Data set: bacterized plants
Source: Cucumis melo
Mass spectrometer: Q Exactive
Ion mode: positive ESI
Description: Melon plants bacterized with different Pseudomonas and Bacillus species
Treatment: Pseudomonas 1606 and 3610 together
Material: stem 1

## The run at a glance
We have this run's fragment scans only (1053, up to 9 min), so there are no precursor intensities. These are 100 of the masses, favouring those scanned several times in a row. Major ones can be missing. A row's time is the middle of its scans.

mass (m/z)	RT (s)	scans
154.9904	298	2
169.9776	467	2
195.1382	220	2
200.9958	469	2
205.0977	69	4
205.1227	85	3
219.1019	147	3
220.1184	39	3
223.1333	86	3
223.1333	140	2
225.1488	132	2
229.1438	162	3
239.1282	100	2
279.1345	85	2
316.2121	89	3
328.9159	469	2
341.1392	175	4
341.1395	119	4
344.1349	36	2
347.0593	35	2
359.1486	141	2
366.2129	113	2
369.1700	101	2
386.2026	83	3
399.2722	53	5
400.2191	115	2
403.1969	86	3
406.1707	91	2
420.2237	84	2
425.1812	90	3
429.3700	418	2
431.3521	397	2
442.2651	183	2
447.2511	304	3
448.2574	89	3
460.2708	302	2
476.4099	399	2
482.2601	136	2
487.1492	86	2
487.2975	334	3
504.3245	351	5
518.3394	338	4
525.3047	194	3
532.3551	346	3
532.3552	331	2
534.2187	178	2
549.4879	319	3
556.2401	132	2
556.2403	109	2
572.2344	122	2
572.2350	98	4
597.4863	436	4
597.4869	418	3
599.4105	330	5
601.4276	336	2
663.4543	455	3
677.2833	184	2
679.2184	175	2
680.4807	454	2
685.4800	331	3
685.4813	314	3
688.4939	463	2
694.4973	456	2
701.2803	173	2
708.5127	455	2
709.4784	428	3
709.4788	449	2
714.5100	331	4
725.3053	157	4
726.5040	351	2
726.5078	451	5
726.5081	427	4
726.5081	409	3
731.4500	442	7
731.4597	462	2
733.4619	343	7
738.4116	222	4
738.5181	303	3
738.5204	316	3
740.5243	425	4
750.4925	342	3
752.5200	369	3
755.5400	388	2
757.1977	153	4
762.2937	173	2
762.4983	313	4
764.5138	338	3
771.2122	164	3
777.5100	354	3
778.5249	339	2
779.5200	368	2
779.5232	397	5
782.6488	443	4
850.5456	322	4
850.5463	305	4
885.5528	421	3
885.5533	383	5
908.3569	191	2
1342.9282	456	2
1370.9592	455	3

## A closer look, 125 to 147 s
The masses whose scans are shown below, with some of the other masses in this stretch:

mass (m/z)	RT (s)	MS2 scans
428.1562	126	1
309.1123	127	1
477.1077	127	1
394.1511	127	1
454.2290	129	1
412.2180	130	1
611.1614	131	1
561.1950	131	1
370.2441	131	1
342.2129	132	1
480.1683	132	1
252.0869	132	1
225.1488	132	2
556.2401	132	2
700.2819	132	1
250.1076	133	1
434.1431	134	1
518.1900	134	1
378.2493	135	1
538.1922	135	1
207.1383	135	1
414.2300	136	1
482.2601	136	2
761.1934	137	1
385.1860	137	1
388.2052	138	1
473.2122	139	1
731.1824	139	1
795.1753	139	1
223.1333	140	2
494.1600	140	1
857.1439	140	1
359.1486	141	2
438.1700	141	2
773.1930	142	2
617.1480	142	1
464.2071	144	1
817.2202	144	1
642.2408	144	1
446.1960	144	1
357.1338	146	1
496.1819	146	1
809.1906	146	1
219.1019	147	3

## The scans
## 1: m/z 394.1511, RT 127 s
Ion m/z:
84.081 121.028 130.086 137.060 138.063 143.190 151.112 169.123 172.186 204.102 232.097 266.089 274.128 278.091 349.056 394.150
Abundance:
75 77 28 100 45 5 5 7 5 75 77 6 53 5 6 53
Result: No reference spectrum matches. Formula: undetermined. Precursor loses C6H10O5 to 232.097. Fragments with one fitting formula: 169.123 C10H17O2+, 151.112 C10H15O+, 130.086 C6H12NO2+, 84.081 C5H10N+.

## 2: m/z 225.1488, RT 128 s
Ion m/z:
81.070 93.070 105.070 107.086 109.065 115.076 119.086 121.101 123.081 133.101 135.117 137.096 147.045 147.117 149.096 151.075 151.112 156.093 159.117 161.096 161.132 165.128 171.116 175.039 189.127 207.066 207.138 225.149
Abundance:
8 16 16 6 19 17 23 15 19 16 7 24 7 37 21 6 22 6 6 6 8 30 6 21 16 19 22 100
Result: Composition C13H21O3+; not identified further. Confidence 0.99.
Annotated peaks:
- m/z 225.149 C13H21O3+ (precursor)
- m/z 207.138 C13H19O2+ (H2O lost)
- m/z 189.127 C13H17O+ (2 H2O lost)
- m/z 171.116 C13H15+ (3 H2O lost)
- m/z 165.128 C11H17O+ (C2H4O2 lost)
- m/z 161.132 C12H17+ (CH2O2 + H2O lost)
- m/z 161.096 C11H13O+
- m/z 159.117 C12H15+
- m/z 156.093 C12H12+•
- m/z 151.112 C10H15O+ (C3H6O2 lost)
- m/z 151.075 C9H11O2+ (C4H10O lost)
- m/z 149.096 C10H13O+ (C3H8O2 lost)
- m/z 147.117 C11H15+ (C2H6O3 lost)
- m/z 137.096 C9H13O+ (C4H8O2 lost)
- m/z 135.117 C10H15+ (C3H6O3 lost)
- m/z 133.101 C10H13+ (C3H8O3 lost)
- m/z 123.081 C8H11O+ (C5H10O2 lost)
- m/z 121.101 C9H13+ (C4H8O3 lost)
- m/z 119.086 C9H11+ (C4H10O3 lost)
- m/z 115.076 C6H11O2+ (C7H10O lost)
- m/z 109.065 C7H9O+ (C6H12O2 lost)
- m/z 107.086 C8H11+ (C5H10O3 lost)
- m/z 105.070 C8H9+ (C5H12O3 lost)
- m/z 93.070 C7H9+ (C6H12O3 lost)
- m/z 81.070 C6H9+ (C7H12O3 lost)

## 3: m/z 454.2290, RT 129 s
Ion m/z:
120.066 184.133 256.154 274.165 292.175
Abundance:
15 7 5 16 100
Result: Composition C19H36NO11+; not identified further. Confidence 0.93. Likely class: Fatty Acyls.
Annotated peaks:
- m/z 292.175 C13H26NO6+ (C6H10O5 lost)
- m/z 274.165 C13H24NO5+ (C6H12O6 lost)
- m/z 256.154 C13H22NO4+ (C6H14O7 lost)
- m/z 184.133 C10H18NO2+
- m/z 120.066 C4H10NO3+

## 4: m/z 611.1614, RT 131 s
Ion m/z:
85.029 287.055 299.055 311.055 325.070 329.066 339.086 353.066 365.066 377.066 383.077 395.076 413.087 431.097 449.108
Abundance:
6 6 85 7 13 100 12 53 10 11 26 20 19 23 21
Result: Composition C27H31O16+; not identified further. Confidence 1.00. Likely class: Flavonoids.
Annotated peaks:
- m/z 449.108 C21H21O11+ (C6H10O5 lost)
- m/z 431.097 C21H19O10+ (C6H12O6 lost)
- m/z 413.087 C21H17O9+ (C6H14O7 lost)
- m/z 383.077 C20H15O8+
- m/z 353.066 C19H13O7+
- m/z 339.086 C19H15O6+
- m/z 329.066 C17H13O7+
- m/z 325.070 C18H13O6+
- m/z 311.055 C17H11O6+
- m/z 299.055 C16H11O6+
- m/z 287.055 C15H11O6+
- m/z 85.029 C4H5O2+

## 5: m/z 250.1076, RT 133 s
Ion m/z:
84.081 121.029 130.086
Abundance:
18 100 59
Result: Ion C13H16NO4+, likely [M+H]+ of C13H15NO4; structure open. Confidence 0.98.
Annotated peaks:
- m/z 130.086 C6H12NO2+ (C7H4O2 lost)
- m/z 121.029 C7H5O2+ (C6H11NO2 lost)
- m/z 84.081 C5H10N+ (C8H6O4 lost)
Ranked candidates for C13H15NO4 [M+H]+:
- 1-(4-hydroxybenzoyl)piperidine-2-carboxylic acid, O=C(O)C1CCCCN1C(=O)c1ccc(O)cc1 0.12
- 1-(4-hydroxybenzoyl)-2-methylpyrrolidine-2-carboxylic acid, CC1(C(=O)O)CCCN1C(=O)c1ccc(O)cc1 0.05
- other 0.83

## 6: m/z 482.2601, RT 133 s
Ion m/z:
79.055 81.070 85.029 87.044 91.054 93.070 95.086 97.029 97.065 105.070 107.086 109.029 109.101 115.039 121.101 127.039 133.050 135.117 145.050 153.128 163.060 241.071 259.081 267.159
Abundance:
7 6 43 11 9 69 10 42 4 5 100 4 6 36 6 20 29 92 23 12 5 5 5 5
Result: Ion C21H40NO11+, likely [M+NH4]+ of C21H36O11; structure open. Confidence 0.99. Likely class: Prenol lipids.
Annotated peaks:
- m/z 259.081 C11H15O7+
- m/z 241.071 C11H13O6+
- m/z 163.060 C6H11O5+
- m/z 153.128 C10H17O+
- m/z 145.050 C6H9O4+
- m/z 135.117 C10H15+
- m/z 133.050 C5H9O4+
- m/z 127.039 C6H7O3+
- m/z 121.101 C9H13+
- m/z 115.039 C5H7O3+
- m/z 109.101 C8H13+
- m/z 109.029 C6H5O2+
- m/z 107.086 C8H11+
- m/z 105.070 C8H9+
- m/z 97.065 C6H9O+
- m/z 97.029 C5H5O2+
- m/z 95.086 C7H11+
- m/z 93.070 C7H9+
- m/z 91.054 C7H7+
- m/z 87.044 C4H7O2+
- m/z 85.029 C4H5O2+
- m/z 81.070 C6H9+
- m/z 79.055 C6H7+

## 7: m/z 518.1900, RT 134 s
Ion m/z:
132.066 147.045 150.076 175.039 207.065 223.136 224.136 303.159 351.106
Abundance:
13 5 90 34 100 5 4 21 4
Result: Best ion formula, uncertain: C22H32NO13+. A better scan would help confirm this. Confidence 0.76.
Annotated peaks:
- m/z 303.159 C18H23O4+
- m/z 207.065 C11H11O4+
- m/z 175.039 C10H7O3+
- m/z 150.076 C5H12NO4+
- m/z 147.045 C9H7O2+

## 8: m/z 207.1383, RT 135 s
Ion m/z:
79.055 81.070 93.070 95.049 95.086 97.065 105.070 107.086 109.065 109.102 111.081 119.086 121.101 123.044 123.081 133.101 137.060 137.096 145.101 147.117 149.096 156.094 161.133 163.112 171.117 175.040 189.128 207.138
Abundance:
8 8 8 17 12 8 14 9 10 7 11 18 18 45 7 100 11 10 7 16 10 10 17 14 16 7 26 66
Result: Composition C13H19O2+; not identified further. Confidence 1.00.
Annotated peaks:
- m/z 207.138 C13H19O2+ (precursor)
- m/z 189.128 C13H17O+ (H2O lost)
- m/z 171.117 C13H15+ (2 H2O lost)
- m/z 163.112 C11H15O+ (C2H4O lost)
- m/z 161.133 C12H17+ (CH2O2 lost)
- m/z 156.094 C12H12+•
- m/z 149.096 C10H13O+ (C3H6O lost)
- m/z 147.117 C11H15+ (C2H4O2 lost)
- m/z 145.101 C11H13+ (C2H6O2 lost)
- m/z 137.096 C9H13O+ (C4H6O lost)
- m/z 137.060 C8H9O2+ (C5H10 lost)
- m/z 133.101 C10H13+ (C3H6O2 lost)
- m/z 123.081 C8H11O+ (C5H8O lost)
- m/z 123.044 C7H7O2+ (C6H12 lost)
- m/z 121.101 C9H13+ (C4H6O2 lost)
- m/z 119.086 C9H11+ (C4H8O2 lost)
- m/z 111.081 C7H11O+ (C6H8O lost)
- m/z 109.102 C8H13+ (C5H6O2 lost)
- m/z 109.065 C7H9O+ (C6H10O lost)
- m/z 107.086 C8H11+ (C5H8O2 lost)
- m/z 105.070 C8H9+ (C5H10O2 lost)
- m/z 97.065 C6H9O+ (C7H10O lost)
- m/z 95.086 C7H11+ (C6H8O2 lost)
- m/z 95.049 C6H7O+ (C7H12O lost)
- m/z 93.070 C7H9+ (C6H10O2 lost)
- m/z 81.070 C6H9+ (C7H10O2 lost)
- m/z 79.055 C6H7+ (C7H12O2 lost)

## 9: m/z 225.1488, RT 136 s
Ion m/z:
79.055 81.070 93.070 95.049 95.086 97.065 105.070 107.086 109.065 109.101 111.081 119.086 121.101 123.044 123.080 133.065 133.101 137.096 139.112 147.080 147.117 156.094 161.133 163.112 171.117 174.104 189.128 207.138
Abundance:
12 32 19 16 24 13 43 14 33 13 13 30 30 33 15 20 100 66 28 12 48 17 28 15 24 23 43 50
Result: Composition C13H21O3+; not identified further. Confidence 1.00.
Annotated peaks:
- m/z 207.138 C13H19O2+ (H2O lost)
- m/z 189.128 C13H17O+ (2 H2O lost)
- m/z 174.104 C12H14O+•
- m/z 171.117 C13H15+ (3 H2O lost)
- m/z 163.112 C11H15O+ (C2H6O2 lost)
- m/z 161.133 C12H17+ (CH2O2 + H2O lost)
- m/z 156.094 C12H12+•
- m/z 147.117 C11H15+ (C2H6O3 lost)
- m/z 147.080 C10H11O+
- m/z 139.112 C9H15O+ (C4H6O2 lost)
- m/z 137.096 C9H13O+ (C4H8O2 lost)
- m/z 133.101 C10H13+ (C3H8O3 lost)
- m/z 123.080 C8H11O+ (C5H10O2 lost)
- m/z 123.044 C7H7O2+ (C6H14O lost)
- m/z 121.101 C9H13+ (C4H8O3 lost)
- m/z 119.086 C9H11+ (C4H10O3 lost)
- m/z 111.081 C7H11O+ (C6H10O2 lost)
- m/z 109.101 C8H13+ (C5H8O3 lost)
- m/z 109.065 C7H9O+ (C6H12O2 lost)
- m/z 107.086 C8H11+ (C5H10O3 lost)
- m/z 105.070 C8H9+ (C5H12O3 lost)
- m/z 97.065 C6H9O+ (C7H12O2 lost)
- m/z 95.086 C7H11+ (C6H10O3 lost)
- m/z 95.049 C6H7O+ (C7H14O2 lost)
- m/z 93.070 C7H9+ (C6H12O3 lost)
- m/z 81.070 C6H9+ (C7H12O3 lost)
- m/z 79.055 C6H7+ (C7H14O3 lost)

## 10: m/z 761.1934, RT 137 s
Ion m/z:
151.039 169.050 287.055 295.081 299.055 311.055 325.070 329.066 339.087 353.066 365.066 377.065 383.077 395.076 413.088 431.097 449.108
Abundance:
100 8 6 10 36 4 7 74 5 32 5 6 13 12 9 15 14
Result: Ion C35H37O19+, likely [M+H]+ of C35H36O19; structure open. Confidence 1.00. Likely class: Flavonoids.
Annotated peaks:
- m/z 449.108 C21H21O11+
- m/z 431.097 C21H19O10+
- m/z 413.088 C21H17O9+
- m/z 395.076 C21H15O8+
- m/z 383.077 C20H15O8+
- m/z 377.065 C21H13O7+
- m/z 365.066 C20H13O7+
- m/z 353.066 C19H13O7+
- m/z 339.087 C19H15O6+
- m/z 329.066 C17H13O7+
- m/z 325.070 C18H13O6+
- m/z 311.055 C17H11O6+
- m/z 299.055 C16H11O6+
- m/z 295.081 C14H15O7+
- m/z 287.055 C15H11O6+
- m/z 169.050 C8H9O4+
- m/z 151.039 C8H7O3+
Ranked candidates for C35H36O19 [M+H]+:
- COc1cc(C(=O)OCC2OC(OC3C(c4c(O)cc5oc(-c6ccc(O)c(O)c6)cc(=O)c5c4O)OC(CO)C(O)C3O)C(O)C(O)C2O)ccc1O (in silico) 0.16
- COc1cc(C(=O)OCC2OC(Oc3cc4oc(-c5ccc(O)c(O)c5)cc(=O)c4c(O)c3C3OC(CO)C(O)C(O)C3O)C(O)C(O)C2O)ccc1O (in silico) 0.06
- other 0.78

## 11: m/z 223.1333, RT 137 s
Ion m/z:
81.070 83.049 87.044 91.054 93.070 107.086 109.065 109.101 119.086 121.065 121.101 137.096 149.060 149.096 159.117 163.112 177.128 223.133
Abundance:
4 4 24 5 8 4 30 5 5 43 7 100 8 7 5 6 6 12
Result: Composition C13H19O3+; not identified further. Confidence 1.00.
Annotated peaks:
- m/z 223.133 C13H19O3+ (precursor)
- m/z 177.128 C12H17O+ (CH2O2 lost)
- m/z 163.112 C11H15O+ (C2H4O2 lost)
- m/z 159.117 C12H15+ (CH2O2 + H2O lost)
- m/z 149.096 C10H13O+ (C3H6O2 lost)
- m/z 149.060 C9H9O2+ (C4H10O lost)
- m/z 137.096 C9H13O+ (C4H6O2 lost)
- m/z 121.101 C9H13+ (C4H6O3 lost)
- m/z 121.065 C8H9O+ (C5H10O2 lost)
- m/z 119.086 C9H11+ (C4H8O3 lost)
- m/z 109.101 C8H13+ (C5H6O3 lost)
- m/z 109.065 C7H9O+ (C6H10O2 lost)
- m/z 107.086 C8H11+ (C5H8O3 lost)
- m/z 93.070 C7H9+ (C6H10O3 lost)
- m/z 91.054 C7H7+ (C6H12O3 lost)
- m/z 87.044 C4H7O2+ (C9H12O lost)
- m/z 83.049 C5H7O+ (C8H12O2 lost)
- m/z 81.070 C6H9+ (C7H10O3 lost)

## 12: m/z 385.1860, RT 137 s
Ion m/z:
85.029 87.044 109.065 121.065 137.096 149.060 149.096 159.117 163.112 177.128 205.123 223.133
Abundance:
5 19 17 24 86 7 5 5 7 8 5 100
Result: Ion C19H29O8+, likely [M+H]+ of C19H28O8; structure open. Confidence 0.98.
Annotated peaks:
- m/z 223.133 C13H19O3+ (C6H10O5 lost)
- m/z 205.123 C13H17O2+ (C6H12O6 lost)
- m/z 177.128 C12H17O+
- m/z 163.112 C11H15O+
- m/z 159.117 C12H15+
- m/z 149.096 C10H13O+
- m/z 149.060 C9H9O2+
- m/z 137.096 C9H13O+
- m/z 121.065 C8H9O+
- m/z 109.065 C7H9O+
- m/z 87.044 C4H7O2+
- m/z 85.029 C4H5O2+
Ranked candidates for C19H28O8 [M+H]+:
- CC1=CC(=O)CC(C)(C)C1C=CC(=O)COC1OC(CO)C(O)C(O)C1O (in silico) 0.10
- Excoecarioside B, CC1C=CC2(O1)C(COC1OC(CO)C(O)C(O)C1O)=CC(=O)CC2(C)C 0.07
- other 0.83

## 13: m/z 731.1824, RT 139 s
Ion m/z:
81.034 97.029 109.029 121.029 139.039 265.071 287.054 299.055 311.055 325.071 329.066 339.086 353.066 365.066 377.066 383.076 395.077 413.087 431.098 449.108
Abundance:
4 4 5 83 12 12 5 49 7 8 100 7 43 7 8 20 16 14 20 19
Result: Ion C34H35O18+, likely [M+H]+ of C34H34O18; structure open. Confidence 1.00. Likely class: Flavonoids.
Annotated peaks:
- m/z 449.108 C21H21O11+
- m/z 431.098 C21H19O10+
- m/z 413.087 C21H17O9+
- m/z 395.077 C21H15O8+
- m/z 383.076 C20H15O8+
- m/z 377.066 C21H13O7+
- m/z 365.066 C20H13O7+
- m/z 353.066 C19H13O7+
- m/z 339.086 C19H15O6+
- m/z 329.066 C17H13O7+
- m/z 325.071 C18H13O6+
- m/z 311.055 C17H11O6+
- m/z 299.055 C16H11O6+
- m/z 287.054 C15H11O6+
- m/z 265.071 C13H13O6+
- m/z 139.039 C7H7O3+
- m/z 121.029 C7H5O2+
- m/z 109.029 C6H5O2+
- m/z 97.029 C5H5O2+
- m/z 81.034 C5H5O+

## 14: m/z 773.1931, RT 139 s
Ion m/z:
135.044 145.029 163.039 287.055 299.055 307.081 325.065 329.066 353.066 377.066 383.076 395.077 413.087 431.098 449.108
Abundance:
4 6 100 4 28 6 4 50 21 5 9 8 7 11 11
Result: Ion C36H37O19+, likely [M+H]+ of C36H36O19; structure open. Confidence 1.00. Likely class: Flavonoids.
Annotated peaks:
- m/z 449.108 C21H21O11+
- m/z 431.098 C21H19O10+
- m/z 413.087 C21H17O9+
- m/z 395.077 C21H15O8+
- m/z 383.076 C20H15O8+
- m/z 377.066 C21H13O7+
- m/z 353.066 C19H13O7+
- m/z 329.066 C17H13O7+
- m/z 307.081 C15H15O7+
- m/z 299.055 C16H11O6+
- m/z 287.055 C15H11O6+
- m/z 163.039 C9H7O3+
- m/z 145.029 C9H5O2+
- m/z 135.044 C8H7O2+
Ranked candidates for C36H36O19 [M+H]+:
- O=C(C=Cc1ccc(O)c(O)c1)OCC1OC(OC2C(c3c(O)cc4oc(-c5ccc(O)c(O)c5)cc(=O)c4c3O)OC(CO)C(O)C2O)C(O)C(O)C1O (in silico) 0.14
- O=C(C=Cc1ccc(O)c(O)c1)OCC1OC(Oc2cc3oc(-c4ccc(O)c(O)c4)cc(=O)c3c(O)c2C2OC(CO)C(O)C(O)C2O)C(O)C(O)C1O (in silico) 0.06
- other 0.80

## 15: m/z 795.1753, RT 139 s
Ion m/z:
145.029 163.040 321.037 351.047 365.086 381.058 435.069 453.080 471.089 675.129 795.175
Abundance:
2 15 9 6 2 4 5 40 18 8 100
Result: Comes out with scan 14, and together they fit one molecule, C36H36O19, as [M+H]+ there and [M+Na]+ here. So this ion is probably C36H36NaO19+.
Annotated peaks:
- m/z 795.175 C36H36NaO19+ (precursor)
- m/z 471.089 C21H20NaO11+
- m/z 453.080 C21H18NaO10+
- m/z 435.069 C21H16NaO9+
- m/z 381.058 C18H14NaO8+
- m/z 351.047 C17H12NaO7+
- m/z 321.037 C16H10NaO6+
- m/z 163.040 C9H7O3+
- m/z 145.029 C9H5O2+
Ranked candidates for C36H36O19 [M+Na]+:
- O=C(C=Cc1ccc(O)c(O)c1)OCC1OC(OC2C(c3c(O)cc4oc(-c5ccc(O)c(O)c5)cc(=O)c4c3O)OC(CO)C(O)C2O)C(O)C(O)C1O (in silico) 0.18
- O=C(C=Cc1ccc(O)c(O)c1)OCC1OC(Oc2cc3oc(-c4ccc(O)c(O)c4)cc(=O)c3c(O)c2C2OC(CO)C(O)C(O)C2O)C(O)C(O)C1O (in silico) 0.03
- other 0.79

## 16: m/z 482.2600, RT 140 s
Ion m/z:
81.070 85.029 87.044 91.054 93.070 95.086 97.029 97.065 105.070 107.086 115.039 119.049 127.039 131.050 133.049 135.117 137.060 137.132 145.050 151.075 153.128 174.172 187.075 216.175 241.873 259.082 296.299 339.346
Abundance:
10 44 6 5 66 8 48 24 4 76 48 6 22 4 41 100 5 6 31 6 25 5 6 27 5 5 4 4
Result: Composition C21H40NO11+; not identified further. Confidence 1.00. Likely class: Prenol lipids.
Annotated peaks:
- m/z 259.082 C11H15O7+
- m/z 216.175 C15H22N+
- m/z 187.075 C12H11O2+
- m/z 153.128 C10H17O+
- m/z 151.075 C9H11O2+
- m/z 145.050 C6H9O4+
- m/z 137.132 C10H17+
- m/z 137.060 C8H9O2+
- m/z 135.117 C10H15+
- m/z 133.049 C5H9O4+
- m/z 131.050 C9H7O+
- m/z 127.039 C6H7O3+
- m/z 119.049 C8H7O+
- m/z 115.039 C5H7O3+
- m/z 107.086 C8H11+
- m/z 105.070 C8H9+
- m/z 97.065 C6H9O+
- m/z 97.029 C5H5O2+
- m/z 95.086 C7H11+
- m/z 93.070 C7H9+
- m/z 91.054 C7H7+
- m/z 87.044 C4H7O2+
- m/z 85.029 C4H5O2+
- m/z 81.070 C6H9+

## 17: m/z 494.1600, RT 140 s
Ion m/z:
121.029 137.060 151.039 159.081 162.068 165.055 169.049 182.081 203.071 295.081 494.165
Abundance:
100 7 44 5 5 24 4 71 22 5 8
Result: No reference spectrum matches. Tentative formulas, best first: C22H28N3O8S+ 0.17.

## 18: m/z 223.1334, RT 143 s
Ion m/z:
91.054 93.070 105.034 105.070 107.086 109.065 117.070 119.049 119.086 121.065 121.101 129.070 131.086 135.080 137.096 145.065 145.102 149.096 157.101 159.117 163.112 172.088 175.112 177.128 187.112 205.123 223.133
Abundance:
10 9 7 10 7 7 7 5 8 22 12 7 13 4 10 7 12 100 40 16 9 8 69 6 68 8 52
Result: Composition C13H19O3+; not identified further. Confidence 1.00.
Annotated peaks:
- m/z 223.133 C13H19O3+ (precursor)
- m/z 205.123 C13H17O2+ (H2O lost)
- m/z 187.112 C13H15O+ (2 H2O lost)
- m/z 177.128 C12H17O+ (CH2O2 lost)
- m/z 175.112 C12H15O+ (CH4O2 lost)
- m/z 163.112 C11H15O+ (C2H4O2 lost)
- m/z 159.117 C12H15+ (CH2O2 + H2O lost)
- m/z 157.101 C12H13+
- m/z 149.096 C10H13O+ (C3H6O2 lost)
- m/z 145.102 C11H13+ (C2H6O3 lost)
- m/z 145.065 C10H9O+
- m/z 137.096 C9H13O+ (C4H6O2 lost)
- m/z 135.080 C9H11O+ (C4H8O2 lost)
- m/z 131.086 C10H11+ (C3H8O3 lost)
- m/z 129.070 C10H9+
- m/z 121.101 C9H13+ (C4H6O3 lost)
- m/z 121.065 C8H9O+ (C5H10O2 lost)
- m/z 119.086 C9H11+ (C4H8O3 lost)
- m/z 119.049 C8H7O+ (C5H12O2 lost)
- m/z 117.070 C9H9+ (C4H10O3 lost)
- m/z 109.065 C7H9O+ (C6H10O2 lost)
- m/z 107.086 C8H11+ (C5H8O3 lost)
- m/z 105.070 C8H9+ (C5H10O3 lost)
- m/z 105.034 C7H5O+ (C6H14O2 lost)
- m/z 93.070 C7H9+ (C6H10O3 lost)
- m/z 91.054 C7H7+ (C6H12O3 lost)

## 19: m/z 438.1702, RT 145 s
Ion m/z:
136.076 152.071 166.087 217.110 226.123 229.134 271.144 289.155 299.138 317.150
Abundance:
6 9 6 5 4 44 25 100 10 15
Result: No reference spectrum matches. Tentative formulas, best first: C20H28N3O6S+ 0.79. If right, neutral C20H27N3O6S, [M+H]+. Assuming C20H28N3O6S+: fragments: 317.150 C17H21N2O4+, 299.138 C17H19N2O3+, 289.155 C16H21N2O3+, 271.144 C16H19N2O2+, 229.134 C14H17N2O+, 166.087 C9H12NO2+, 152.071 C8H10NO2+, 136.076 C8H10NO+.

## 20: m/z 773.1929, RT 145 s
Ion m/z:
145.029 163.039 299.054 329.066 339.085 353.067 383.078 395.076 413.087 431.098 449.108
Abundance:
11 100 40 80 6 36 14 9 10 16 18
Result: Ion C36H37O19+, likely [M+H]+ of C36H36O19; structure open. Confidence 1.00. Likely class: Flavonoids.
Annotated peaks:
- m/z 449.108 C21H21O11+
- m/z 431.098 C21H19O10+
- m/z 413.087 C21H17O9+
- m/z 395.076 C21H15O8+
- m/z 383.078 C20H15O8+
- m/z 353.067 C19H13O7+
- m/z 339.085 C19H15O6+
- m/z 329.066 C17H13O7+
- m/z 299.054 C16H11O6+
- m/z 163.039 C9H7O3+
- m/z 145.029 C9H5O2+
Ranked candidates for C36H36O19 [M+H]+:
- O=C(C=Cc1ccc(O)c(O)c1)OCC1OC(OC2C(c3c(O)cc4oc(-c5ccc(O)c(O)c5)cc(=O)c4c3O)OC(CO)C(O)C2O)C(O)C(O)C1O (in silico) 0.14
- O=C(C=Cc1ccc(O)c(O)c1)OCC1OC(Oc2cc3oc(-c4ccc(O)c(O)c4)cc(=O)c3c(O)c2C2OC(CO)C(O)C(O)C2O)C(O)C(O)C1O (in silico) 0.06
- other 0.80

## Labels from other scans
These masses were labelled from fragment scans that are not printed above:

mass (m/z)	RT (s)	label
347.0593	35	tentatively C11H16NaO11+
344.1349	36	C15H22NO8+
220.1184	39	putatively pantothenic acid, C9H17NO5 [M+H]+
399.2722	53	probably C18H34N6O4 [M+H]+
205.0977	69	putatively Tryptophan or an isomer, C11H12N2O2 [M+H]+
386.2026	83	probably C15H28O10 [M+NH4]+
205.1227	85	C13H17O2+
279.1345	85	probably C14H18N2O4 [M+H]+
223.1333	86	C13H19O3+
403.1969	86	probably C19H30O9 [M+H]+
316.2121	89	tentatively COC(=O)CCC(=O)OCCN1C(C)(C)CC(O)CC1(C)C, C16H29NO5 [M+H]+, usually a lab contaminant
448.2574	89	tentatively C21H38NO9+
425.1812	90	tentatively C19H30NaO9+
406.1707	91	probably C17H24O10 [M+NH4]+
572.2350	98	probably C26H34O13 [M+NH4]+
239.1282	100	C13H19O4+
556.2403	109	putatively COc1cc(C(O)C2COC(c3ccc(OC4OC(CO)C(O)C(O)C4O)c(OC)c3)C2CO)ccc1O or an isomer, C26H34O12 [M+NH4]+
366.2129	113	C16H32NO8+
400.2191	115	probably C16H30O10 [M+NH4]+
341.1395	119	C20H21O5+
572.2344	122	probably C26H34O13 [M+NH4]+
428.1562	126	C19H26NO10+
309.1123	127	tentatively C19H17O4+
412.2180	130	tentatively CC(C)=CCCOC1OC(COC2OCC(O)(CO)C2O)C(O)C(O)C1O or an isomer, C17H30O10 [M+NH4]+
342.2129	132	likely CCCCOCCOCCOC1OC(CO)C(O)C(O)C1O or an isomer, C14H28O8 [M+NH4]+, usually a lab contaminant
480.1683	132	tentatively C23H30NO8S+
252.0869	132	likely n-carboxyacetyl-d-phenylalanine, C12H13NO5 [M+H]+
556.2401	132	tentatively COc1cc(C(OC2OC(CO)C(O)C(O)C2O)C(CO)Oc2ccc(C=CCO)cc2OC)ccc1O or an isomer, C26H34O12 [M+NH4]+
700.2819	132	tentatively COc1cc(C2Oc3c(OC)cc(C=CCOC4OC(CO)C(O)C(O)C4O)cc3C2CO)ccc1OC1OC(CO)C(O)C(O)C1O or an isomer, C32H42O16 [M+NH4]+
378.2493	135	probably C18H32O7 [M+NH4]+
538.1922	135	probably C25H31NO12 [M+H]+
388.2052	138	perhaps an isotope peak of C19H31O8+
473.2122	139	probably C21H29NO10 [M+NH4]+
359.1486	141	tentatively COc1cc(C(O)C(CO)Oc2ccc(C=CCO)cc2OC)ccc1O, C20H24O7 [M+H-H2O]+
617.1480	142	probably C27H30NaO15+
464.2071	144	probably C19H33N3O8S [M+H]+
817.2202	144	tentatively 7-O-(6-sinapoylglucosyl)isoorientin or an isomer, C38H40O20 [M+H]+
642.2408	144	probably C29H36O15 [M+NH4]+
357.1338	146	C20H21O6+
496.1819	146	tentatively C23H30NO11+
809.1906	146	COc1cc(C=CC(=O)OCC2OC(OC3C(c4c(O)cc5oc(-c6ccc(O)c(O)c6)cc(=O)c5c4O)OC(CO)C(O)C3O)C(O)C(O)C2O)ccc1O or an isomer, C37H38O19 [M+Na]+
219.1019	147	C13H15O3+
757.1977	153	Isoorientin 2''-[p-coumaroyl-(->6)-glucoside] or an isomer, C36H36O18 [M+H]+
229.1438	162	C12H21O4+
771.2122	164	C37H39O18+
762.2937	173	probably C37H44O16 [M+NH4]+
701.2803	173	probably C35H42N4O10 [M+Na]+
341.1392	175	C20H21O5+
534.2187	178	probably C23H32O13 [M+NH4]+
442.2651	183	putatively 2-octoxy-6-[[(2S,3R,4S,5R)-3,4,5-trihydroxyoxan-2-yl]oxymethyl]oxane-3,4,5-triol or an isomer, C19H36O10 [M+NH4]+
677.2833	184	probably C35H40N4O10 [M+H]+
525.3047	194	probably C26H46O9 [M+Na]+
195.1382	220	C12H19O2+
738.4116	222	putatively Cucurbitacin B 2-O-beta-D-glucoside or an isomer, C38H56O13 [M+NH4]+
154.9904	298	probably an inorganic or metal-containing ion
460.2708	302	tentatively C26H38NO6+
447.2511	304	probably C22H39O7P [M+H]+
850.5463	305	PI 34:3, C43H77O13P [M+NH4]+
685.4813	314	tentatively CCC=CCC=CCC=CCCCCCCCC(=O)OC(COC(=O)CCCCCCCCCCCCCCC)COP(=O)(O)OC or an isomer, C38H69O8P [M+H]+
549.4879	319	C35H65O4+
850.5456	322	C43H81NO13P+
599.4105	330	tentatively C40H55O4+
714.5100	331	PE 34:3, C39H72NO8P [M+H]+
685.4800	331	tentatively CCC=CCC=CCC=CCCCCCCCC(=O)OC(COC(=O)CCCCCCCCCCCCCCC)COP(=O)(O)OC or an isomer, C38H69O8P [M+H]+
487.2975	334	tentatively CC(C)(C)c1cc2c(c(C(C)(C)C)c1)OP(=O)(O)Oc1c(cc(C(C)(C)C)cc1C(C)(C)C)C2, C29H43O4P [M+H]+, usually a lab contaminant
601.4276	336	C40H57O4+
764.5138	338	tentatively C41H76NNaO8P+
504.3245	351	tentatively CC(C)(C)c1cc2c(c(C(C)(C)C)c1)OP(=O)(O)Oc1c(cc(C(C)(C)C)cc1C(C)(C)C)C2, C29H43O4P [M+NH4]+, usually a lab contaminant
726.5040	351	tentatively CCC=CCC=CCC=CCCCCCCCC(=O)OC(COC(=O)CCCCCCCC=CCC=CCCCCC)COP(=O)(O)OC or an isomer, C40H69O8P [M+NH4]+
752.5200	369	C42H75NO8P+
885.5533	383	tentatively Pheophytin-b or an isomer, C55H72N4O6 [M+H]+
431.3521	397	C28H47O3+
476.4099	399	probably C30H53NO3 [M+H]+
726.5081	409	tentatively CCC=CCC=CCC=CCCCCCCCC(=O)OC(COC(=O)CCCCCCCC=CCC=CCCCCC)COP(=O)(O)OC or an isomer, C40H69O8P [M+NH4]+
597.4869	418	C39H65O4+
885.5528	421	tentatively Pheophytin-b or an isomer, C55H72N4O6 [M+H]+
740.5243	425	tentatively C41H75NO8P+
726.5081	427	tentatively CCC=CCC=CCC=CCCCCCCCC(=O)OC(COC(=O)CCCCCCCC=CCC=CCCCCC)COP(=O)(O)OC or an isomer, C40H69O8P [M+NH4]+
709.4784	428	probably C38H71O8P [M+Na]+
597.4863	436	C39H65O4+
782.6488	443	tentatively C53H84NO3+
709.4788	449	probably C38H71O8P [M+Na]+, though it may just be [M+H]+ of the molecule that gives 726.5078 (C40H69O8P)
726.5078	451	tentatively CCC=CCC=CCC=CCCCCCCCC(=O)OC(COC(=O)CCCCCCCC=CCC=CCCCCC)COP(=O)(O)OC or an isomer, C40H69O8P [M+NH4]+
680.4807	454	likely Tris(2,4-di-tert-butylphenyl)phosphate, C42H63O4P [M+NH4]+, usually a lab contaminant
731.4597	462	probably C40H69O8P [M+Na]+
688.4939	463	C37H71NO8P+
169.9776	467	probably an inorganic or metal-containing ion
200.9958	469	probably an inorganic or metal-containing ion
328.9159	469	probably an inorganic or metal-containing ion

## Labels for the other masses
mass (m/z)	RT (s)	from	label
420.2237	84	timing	probably [M+NH4]+ of the molecule that gives 403.1969 (C19H30O9)
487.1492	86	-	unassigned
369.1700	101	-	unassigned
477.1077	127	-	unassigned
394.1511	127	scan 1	unassigned
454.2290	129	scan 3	C19H36NO11+
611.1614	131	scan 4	C27H31O16+
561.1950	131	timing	probably [M+Na]+ of the molecule that gives 556.2401 (C26H34O12)
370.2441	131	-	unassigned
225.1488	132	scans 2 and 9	C13H21O3+
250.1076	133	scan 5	probably C13H15NO4 [M+H]+
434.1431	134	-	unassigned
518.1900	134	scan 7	tentatively C22H32NO13+
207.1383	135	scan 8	C13H19O2+
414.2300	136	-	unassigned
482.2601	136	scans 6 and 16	probably C21H36O11 [M+NH4]+
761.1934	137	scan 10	probably C35H36O19 [M+H]+
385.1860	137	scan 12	probably C19H28O8 [M+H]+
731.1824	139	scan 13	probably C34H34O18 [M+H]+
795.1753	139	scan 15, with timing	probably [M+Na]+ of the molecule that gives 773.1930 (C36H36O19)
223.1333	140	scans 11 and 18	C13H19O3+
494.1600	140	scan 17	unassigned
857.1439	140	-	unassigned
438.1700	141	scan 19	unassigned
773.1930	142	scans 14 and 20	probably C36H36O19 [M+H]+
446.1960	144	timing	probably [M+H-H2O]+ of the molecule that gives 464.2071 (C19H33N3O8S)
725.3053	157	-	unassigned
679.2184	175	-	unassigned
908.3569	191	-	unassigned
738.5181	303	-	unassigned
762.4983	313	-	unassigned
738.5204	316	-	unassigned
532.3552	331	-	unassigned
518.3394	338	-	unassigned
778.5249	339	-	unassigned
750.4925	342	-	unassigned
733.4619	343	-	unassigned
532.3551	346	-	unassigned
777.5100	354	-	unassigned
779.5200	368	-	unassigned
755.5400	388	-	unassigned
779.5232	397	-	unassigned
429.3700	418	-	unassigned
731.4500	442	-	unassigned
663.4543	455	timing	probably [M+H]+ of the molecule that gives 680.4807 (likely Tris(2,4-di-tert-butylphenyl)phosphate), usually a lab contaminant
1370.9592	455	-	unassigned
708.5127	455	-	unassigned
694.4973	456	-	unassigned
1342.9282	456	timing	probably [2M+NH4]+ of the molecule that gives 680.4807 (likely Tris(2,4-di-tert-butylphenyl)phosphate), usually a lab contaminant

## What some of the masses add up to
- At 86 s, 2 masses probably come from one molecule, C19H30O9: 403.1969 [M+H]+ and 420.2237 [M+NH4]+.
- At 132 s, 2 masses probably come from one molecule, tentatively COc1cc(C(OC2OC(CO)C(O)C(O)C2O)C(CO)Oc2ccc(C=CCO)cc2OC)ccc1O or an isomer (C26H34O12): 556.2401 [M+NH4]+ and 561.1950 [M+Na]+.
- At 142 s, 2 masses probably come from one molecule, C36H36O19: 773.1930 [M+H]+ and 795.1753 [M+Na]+.
- At 144 s, 2 masses probably come from one molecule, C19H33N3O8S: 464.2071 [M+H]+ and 446.1960 [M+H-H2O]+.
- At 454 s, 3 masses probably come from one molecule, likely Tris(2,4-di-tert-butylphenyl)phosphate (C42H63O4P), usually a lab contaminant: 680.4807 [M+NH4]+, 663.4543 [M+H]+ and 1342.9282 [2M+NH4]+.